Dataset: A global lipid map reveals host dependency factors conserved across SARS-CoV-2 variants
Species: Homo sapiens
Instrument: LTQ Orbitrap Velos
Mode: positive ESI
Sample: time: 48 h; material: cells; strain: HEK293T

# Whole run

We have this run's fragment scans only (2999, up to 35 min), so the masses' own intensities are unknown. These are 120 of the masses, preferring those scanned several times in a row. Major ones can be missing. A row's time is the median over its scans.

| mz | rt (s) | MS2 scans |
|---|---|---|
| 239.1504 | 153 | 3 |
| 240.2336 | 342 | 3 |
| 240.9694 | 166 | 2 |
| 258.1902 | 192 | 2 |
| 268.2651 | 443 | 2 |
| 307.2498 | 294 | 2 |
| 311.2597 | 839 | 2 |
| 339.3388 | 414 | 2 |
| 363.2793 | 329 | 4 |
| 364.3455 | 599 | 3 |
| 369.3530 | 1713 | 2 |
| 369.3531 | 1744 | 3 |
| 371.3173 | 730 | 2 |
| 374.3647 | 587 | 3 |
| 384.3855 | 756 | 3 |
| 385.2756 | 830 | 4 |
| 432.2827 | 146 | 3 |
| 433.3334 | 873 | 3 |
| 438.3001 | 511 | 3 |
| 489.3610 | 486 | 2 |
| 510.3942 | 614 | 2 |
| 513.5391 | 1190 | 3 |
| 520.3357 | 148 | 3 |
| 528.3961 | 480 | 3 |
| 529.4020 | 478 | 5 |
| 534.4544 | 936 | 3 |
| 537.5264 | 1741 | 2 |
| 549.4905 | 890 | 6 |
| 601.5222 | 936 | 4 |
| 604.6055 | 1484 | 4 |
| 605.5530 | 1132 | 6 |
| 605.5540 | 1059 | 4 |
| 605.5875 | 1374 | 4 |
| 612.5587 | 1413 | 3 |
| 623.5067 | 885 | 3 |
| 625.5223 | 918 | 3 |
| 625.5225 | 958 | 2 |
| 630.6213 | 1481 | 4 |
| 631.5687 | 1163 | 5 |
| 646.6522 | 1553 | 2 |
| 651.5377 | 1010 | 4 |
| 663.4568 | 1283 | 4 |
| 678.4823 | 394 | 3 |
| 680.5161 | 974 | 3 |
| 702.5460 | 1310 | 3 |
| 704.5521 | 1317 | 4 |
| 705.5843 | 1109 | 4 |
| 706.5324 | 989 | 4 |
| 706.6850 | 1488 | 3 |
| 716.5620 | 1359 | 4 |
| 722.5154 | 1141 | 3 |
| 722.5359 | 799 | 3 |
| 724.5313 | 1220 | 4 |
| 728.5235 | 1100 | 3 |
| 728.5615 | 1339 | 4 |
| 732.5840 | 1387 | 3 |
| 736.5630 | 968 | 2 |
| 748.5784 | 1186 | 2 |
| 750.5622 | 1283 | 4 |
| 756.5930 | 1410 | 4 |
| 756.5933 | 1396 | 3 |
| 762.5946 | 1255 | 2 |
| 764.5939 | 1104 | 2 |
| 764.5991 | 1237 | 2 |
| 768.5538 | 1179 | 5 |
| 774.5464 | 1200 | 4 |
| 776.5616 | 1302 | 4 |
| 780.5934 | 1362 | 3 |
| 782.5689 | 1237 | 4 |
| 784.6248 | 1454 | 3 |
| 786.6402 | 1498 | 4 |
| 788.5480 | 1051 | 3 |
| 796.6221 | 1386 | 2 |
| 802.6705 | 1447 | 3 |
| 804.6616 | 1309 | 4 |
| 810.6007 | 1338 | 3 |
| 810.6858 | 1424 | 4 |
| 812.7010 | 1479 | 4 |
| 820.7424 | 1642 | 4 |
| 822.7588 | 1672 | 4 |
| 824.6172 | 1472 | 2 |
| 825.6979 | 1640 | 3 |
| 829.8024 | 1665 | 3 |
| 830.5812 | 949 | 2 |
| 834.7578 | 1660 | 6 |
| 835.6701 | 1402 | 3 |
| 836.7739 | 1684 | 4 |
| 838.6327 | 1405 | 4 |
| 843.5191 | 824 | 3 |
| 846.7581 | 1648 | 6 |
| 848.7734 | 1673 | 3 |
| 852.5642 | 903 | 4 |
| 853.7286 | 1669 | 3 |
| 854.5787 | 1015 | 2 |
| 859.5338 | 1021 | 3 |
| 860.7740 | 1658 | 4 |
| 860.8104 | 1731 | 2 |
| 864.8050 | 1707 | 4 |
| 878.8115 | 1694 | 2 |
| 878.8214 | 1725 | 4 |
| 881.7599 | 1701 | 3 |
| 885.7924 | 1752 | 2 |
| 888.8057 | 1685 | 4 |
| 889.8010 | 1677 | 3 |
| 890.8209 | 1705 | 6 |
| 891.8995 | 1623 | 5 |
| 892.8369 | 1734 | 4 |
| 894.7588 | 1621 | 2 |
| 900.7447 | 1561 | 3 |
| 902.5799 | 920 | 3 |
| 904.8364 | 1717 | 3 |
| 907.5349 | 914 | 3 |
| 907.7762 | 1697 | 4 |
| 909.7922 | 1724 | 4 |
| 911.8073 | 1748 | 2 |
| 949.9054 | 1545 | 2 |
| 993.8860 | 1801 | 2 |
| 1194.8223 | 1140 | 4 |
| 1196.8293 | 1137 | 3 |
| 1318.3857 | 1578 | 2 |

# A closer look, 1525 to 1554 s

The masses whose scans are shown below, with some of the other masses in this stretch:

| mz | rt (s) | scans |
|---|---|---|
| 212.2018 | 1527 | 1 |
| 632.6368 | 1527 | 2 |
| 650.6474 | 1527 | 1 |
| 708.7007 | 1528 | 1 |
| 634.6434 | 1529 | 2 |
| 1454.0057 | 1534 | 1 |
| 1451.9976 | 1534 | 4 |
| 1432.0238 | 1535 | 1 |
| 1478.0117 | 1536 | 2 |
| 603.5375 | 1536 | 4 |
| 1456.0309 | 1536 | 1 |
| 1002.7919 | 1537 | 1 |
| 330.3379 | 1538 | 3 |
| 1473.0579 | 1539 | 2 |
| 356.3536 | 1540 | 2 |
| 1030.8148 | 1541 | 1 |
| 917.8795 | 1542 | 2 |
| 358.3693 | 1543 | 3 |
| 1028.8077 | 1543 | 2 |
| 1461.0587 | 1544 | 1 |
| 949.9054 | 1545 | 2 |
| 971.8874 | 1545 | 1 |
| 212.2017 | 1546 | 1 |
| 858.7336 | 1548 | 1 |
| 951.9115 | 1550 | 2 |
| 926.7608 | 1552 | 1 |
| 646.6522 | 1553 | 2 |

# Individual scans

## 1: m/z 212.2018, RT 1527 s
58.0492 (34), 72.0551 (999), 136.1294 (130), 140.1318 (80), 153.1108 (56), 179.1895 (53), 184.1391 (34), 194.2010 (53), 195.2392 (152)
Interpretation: Tentative composition C13H26NO+. Much of the strong signal is not assigned to this ion.

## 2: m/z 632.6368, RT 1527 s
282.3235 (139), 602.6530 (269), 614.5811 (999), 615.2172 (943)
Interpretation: The ion is C42H82NO2+. This scan alone may not settle the call. Much of the strong signal is not assigned to this ion.

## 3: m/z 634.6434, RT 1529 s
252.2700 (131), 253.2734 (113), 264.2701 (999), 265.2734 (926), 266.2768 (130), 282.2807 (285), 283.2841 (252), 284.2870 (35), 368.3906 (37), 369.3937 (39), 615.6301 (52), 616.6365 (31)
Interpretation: Likely inorganic or metal-containing ion. This scan alone may not settle the call.

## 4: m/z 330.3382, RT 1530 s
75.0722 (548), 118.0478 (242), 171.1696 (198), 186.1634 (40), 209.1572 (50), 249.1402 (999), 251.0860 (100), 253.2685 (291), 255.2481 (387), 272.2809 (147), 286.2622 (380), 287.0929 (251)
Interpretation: Tentative composition C20H44NO2+. Much of the strong signal is not assigned to this ion.

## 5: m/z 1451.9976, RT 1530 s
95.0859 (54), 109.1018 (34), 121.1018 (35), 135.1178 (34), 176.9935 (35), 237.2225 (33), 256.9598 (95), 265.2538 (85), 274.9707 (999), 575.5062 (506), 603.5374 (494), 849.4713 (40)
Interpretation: Ion C79H146NaO17P2+, likely [M+Na]+ of C79H146O17P2; structure open. Much of the strong signal is not assigned to this ion.

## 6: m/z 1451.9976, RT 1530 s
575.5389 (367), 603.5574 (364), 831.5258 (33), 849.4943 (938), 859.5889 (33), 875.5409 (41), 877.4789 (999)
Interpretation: Tentative composition C79H146NaO17P2+. This scan alone may not settle the call. Much of the strong signal is not assigned to this ion.

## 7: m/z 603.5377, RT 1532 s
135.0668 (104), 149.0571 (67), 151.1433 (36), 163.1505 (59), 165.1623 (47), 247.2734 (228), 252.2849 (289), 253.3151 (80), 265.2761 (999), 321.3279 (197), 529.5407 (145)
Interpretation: Tentative composition C39H71O4+. This scan alone may not settle the call. Much of the strong signal is not assigned to this ion.

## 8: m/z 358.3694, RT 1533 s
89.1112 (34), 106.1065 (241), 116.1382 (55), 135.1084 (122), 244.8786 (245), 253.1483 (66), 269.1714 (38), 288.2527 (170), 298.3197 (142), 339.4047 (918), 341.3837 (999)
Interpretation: Tentative composition C22H48NO2+.

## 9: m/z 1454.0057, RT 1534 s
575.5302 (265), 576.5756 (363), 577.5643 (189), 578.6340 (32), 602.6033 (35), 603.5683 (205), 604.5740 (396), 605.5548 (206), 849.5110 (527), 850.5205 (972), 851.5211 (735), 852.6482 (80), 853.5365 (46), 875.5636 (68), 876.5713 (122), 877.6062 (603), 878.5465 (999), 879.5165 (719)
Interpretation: Tentative composition C79H146NaO17P2+. The selected precursor is its M+2 isotope peak.

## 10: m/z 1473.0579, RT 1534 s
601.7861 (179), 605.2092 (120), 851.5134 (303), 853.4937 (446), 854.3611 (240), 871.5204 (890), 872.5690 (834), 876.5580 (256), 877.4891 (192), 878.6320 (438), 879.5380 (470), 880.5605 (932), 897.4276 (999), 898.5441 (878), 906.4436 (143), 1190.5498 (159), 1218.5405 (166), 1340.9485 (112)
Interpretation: Tentative composition C81H152NO17P2+. Much of the strong signal is not assigned to this ion.

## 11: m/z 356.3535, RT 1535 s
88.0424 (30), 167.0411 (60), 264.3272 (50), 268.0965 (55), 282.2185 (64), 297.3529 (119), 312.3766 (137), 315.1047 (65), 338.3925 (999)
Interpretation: The ion is C22H46NO2+. Much of the strong signal is not assigned to this ion.

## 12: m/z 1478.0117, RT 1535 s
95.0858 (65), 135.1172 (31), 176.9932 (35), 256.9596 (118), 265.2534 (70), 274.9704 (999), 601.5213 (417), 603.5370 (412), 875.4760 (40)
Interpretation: Tentatively the lipid CL 72:5 (C81H148O17P2, [M+Na]+).
Annotated peaks: 95.0858 = C7H11+ | 256.9596 = C3H8NaO8P2+ | 265.2534 = C18H33O+ | 274.9704 = C3H10NaO9P2+

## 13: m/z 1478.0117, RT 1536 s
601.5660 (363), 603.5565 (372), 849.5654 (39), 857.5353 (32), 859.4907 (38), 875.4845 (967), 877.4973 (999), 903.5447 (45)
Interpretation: Tentative composition C81H148NaO17P2+. This scan alone may not settle the call. Much of the strong signal is not assigned to this ion.

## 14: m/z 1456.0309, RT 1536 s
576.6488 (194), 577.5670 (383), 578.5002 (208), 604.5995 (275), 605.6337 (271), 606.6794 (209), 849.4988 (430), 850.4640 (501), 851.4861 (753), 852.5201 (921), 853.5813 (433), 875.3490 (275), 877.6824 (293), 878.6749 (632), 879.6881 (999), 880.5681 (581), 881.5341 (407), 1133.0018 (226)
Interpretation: Elutes with scan 12, and together they fit one molecule, C81H148O17P2, as [M+Na]+ there and [M+H]+ here. So this ion is probably C81H149O17P2+.

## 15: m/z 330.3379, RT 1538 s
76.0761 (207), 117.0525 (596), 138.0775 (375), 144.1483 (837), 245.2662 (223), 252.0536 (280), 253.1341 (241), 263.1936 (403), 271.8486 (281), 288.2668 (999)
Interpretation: Tentative composition C20H44NO2+. Much of the strong signal is not assigned to this ion.

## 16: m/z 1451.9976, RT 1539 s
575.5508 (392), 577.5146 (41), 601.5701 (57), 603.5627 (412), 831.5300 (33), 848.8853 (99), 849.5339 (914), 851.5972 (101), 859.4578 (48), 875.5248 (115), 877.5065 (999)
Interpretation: Tentative composition C79H146NaO17P2+. This scan alone may not settle the call. Much of the strong signal is not assigned to this ion.

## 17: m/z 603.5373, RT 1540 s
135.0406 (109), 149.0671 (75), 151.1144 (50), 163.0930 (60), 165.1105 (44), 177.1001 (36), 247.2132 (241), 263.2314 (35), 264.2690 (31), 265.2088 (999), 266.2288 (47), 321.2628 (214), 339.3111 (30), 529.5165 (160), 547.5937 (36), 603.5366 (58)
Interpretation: The ion is C39H71O4+. This scan alone may not settle the call. Much of the strong signal is not assigned to this ion.

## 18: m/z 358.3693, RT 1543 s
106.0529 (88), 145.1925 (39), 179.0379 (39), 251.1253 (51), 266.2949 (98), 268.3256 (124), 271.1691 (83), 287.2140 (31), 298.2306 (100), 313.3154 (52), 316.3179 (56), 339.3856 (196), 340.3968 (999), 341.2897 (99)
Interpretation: Tentative composition C22H48NO2+. This scan alone may not settle the call.

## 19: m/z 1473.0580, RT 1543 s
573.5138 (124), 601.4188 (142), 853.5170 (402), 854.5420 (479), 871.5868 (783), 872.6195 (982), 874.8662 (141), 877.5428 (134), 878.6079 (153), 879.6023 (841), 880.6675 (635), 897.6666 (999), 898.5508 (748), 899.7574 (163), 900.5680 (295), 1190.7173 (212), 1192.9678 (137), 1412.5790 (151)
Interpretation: Appears at about the same time as scan 12, and together they fit one molecule, C81H148O17P2, as [M+Na]+ there and [M+NH4]+ here. The ion is then C81H152NO17P2+.

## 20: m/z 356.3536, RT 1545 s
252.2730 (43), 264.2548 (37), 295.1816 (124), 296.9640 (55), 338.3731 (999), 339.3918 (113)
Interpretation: The ion is C22H46NO2+. Much of the strong signal is not assigned to this ion.

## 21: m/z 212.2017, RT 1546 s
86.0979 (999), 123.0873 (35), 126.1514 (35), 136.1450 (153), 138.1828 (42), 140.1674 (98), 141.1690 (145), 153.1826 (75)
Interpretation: Tentative composition C13H26NO+.
Annotated peaks: 86.0979 = C5H12N+

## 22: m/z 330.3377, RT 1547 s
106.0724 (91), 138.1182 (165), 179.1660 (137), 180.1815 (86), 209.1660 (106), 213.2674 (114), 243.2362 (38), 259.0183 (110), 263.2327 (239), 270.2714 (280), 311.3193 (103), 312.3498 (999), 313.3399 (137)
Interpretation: Tentative composition C20H44NO2+. Much of the strong signal is not assigned to this ion.

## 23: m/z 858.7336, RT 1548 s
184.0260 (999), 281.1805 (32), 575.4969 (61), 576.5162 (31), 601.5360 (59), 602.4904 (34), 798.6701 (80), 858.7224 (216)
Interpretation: Tentative composition C50H101NO7P+. This scan alone may not settle the call. Much of the strong signal is not assigned to this ion.

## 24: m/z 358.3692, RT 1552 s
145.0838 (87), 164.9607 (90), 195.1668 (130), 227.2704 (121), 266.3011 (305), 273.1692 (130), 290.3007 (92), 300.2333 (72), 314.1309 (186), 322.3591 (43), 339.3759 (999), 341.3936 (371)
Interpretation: Tentative composition C22H48NO2+.

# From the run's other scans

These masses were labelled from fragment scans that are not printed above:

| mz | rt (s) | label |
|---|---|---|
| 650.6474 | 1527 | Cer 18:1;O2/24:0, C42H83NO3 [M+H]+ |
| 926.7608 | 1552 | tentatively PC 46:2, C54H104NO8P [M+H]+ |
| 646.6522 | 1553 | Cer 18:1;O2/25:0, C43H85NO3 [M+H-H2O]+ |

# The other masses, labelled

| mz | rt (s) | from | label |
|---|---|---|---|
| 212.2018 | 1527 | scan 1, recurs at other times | tentatively C13H26NO+ (the spectrum may be mixed) (perhaps background, or a peak's tail) |
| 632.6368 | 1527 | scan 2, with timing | probably [M+H-H2O]+ of the molecule that gives 650.6474 (Cer 18:1;O2/24:0) |
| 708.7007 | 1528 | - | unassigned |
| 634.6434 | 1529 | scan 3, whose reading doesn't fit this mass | unassigned |
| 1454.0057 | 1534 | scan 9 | perhaps an isotope peak of C79H146NaO17P2+ |
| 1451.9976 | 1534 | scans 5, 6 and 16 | probably C79H146O17P2 [M+Na]+ (the spectrum may be mixed) |
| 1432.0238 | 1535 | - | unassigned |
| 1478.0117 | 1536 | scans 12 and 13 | tentatively CL 72:5, C81H148O17P2 [M+Na]+ |
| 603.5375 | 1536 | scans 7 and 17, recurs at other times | tentatively C39H71O4+ (the spectrum may be mixed) (perhaps background, or a peak's tail) |
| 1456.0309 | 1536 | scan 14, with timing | probably [M+H]+ of the molecule that gives 1478.0117 (tentatively CL 72:5) |
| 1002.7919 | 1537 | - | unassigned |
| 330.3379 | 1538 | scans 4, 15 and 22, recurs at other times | tentatively C20H44NO2+ (the spectrum may be mixed) (perhaps background, or a peak's tail) |
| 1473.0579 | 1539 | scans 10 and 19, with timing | probably [M+NH4]+ of the molecule that gives 1478.0117 (tentatively CL 72:5) |
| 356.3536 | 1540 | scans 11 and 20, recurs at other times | probably C22H46NO2+ (the spectrum may be mixed) (perhaps background, or a peak's tail) |
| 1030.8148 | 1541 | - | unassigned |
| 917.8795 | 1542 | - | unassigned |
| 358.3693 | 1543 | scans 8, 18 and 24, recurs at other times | tentatively C22H48NO2+ (perhaps background, or a peak's tail) |
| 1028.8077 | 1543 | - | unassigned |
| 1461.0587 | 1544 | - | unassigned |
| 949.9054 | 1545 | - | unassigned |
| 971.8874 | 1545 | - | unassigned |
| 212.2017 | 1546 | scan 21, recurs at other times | tentatively C13H26NO+ (perhaps background, or a peak's tail) |
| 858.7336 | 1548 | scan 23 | tentatively C50H101NO7P+ (the spectrum may be mixed) |
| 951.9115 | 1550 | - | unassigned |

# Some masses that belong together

- At 1527 s, 2 masses probably come from one molecule, Cer 18:1;O2/24:0 (C42H83NO3): 650.6474 [M+H]+ and 632.6368 [M+H-H2O]+.
- At 1536 s, 3 masses probably come from one molecule, tentatively CL 72:5 (C81H148O17P2): 1478.0117 [M+Na]+, 1456.0309 [M+H]+ and 1473.0579 [M+NH4]+.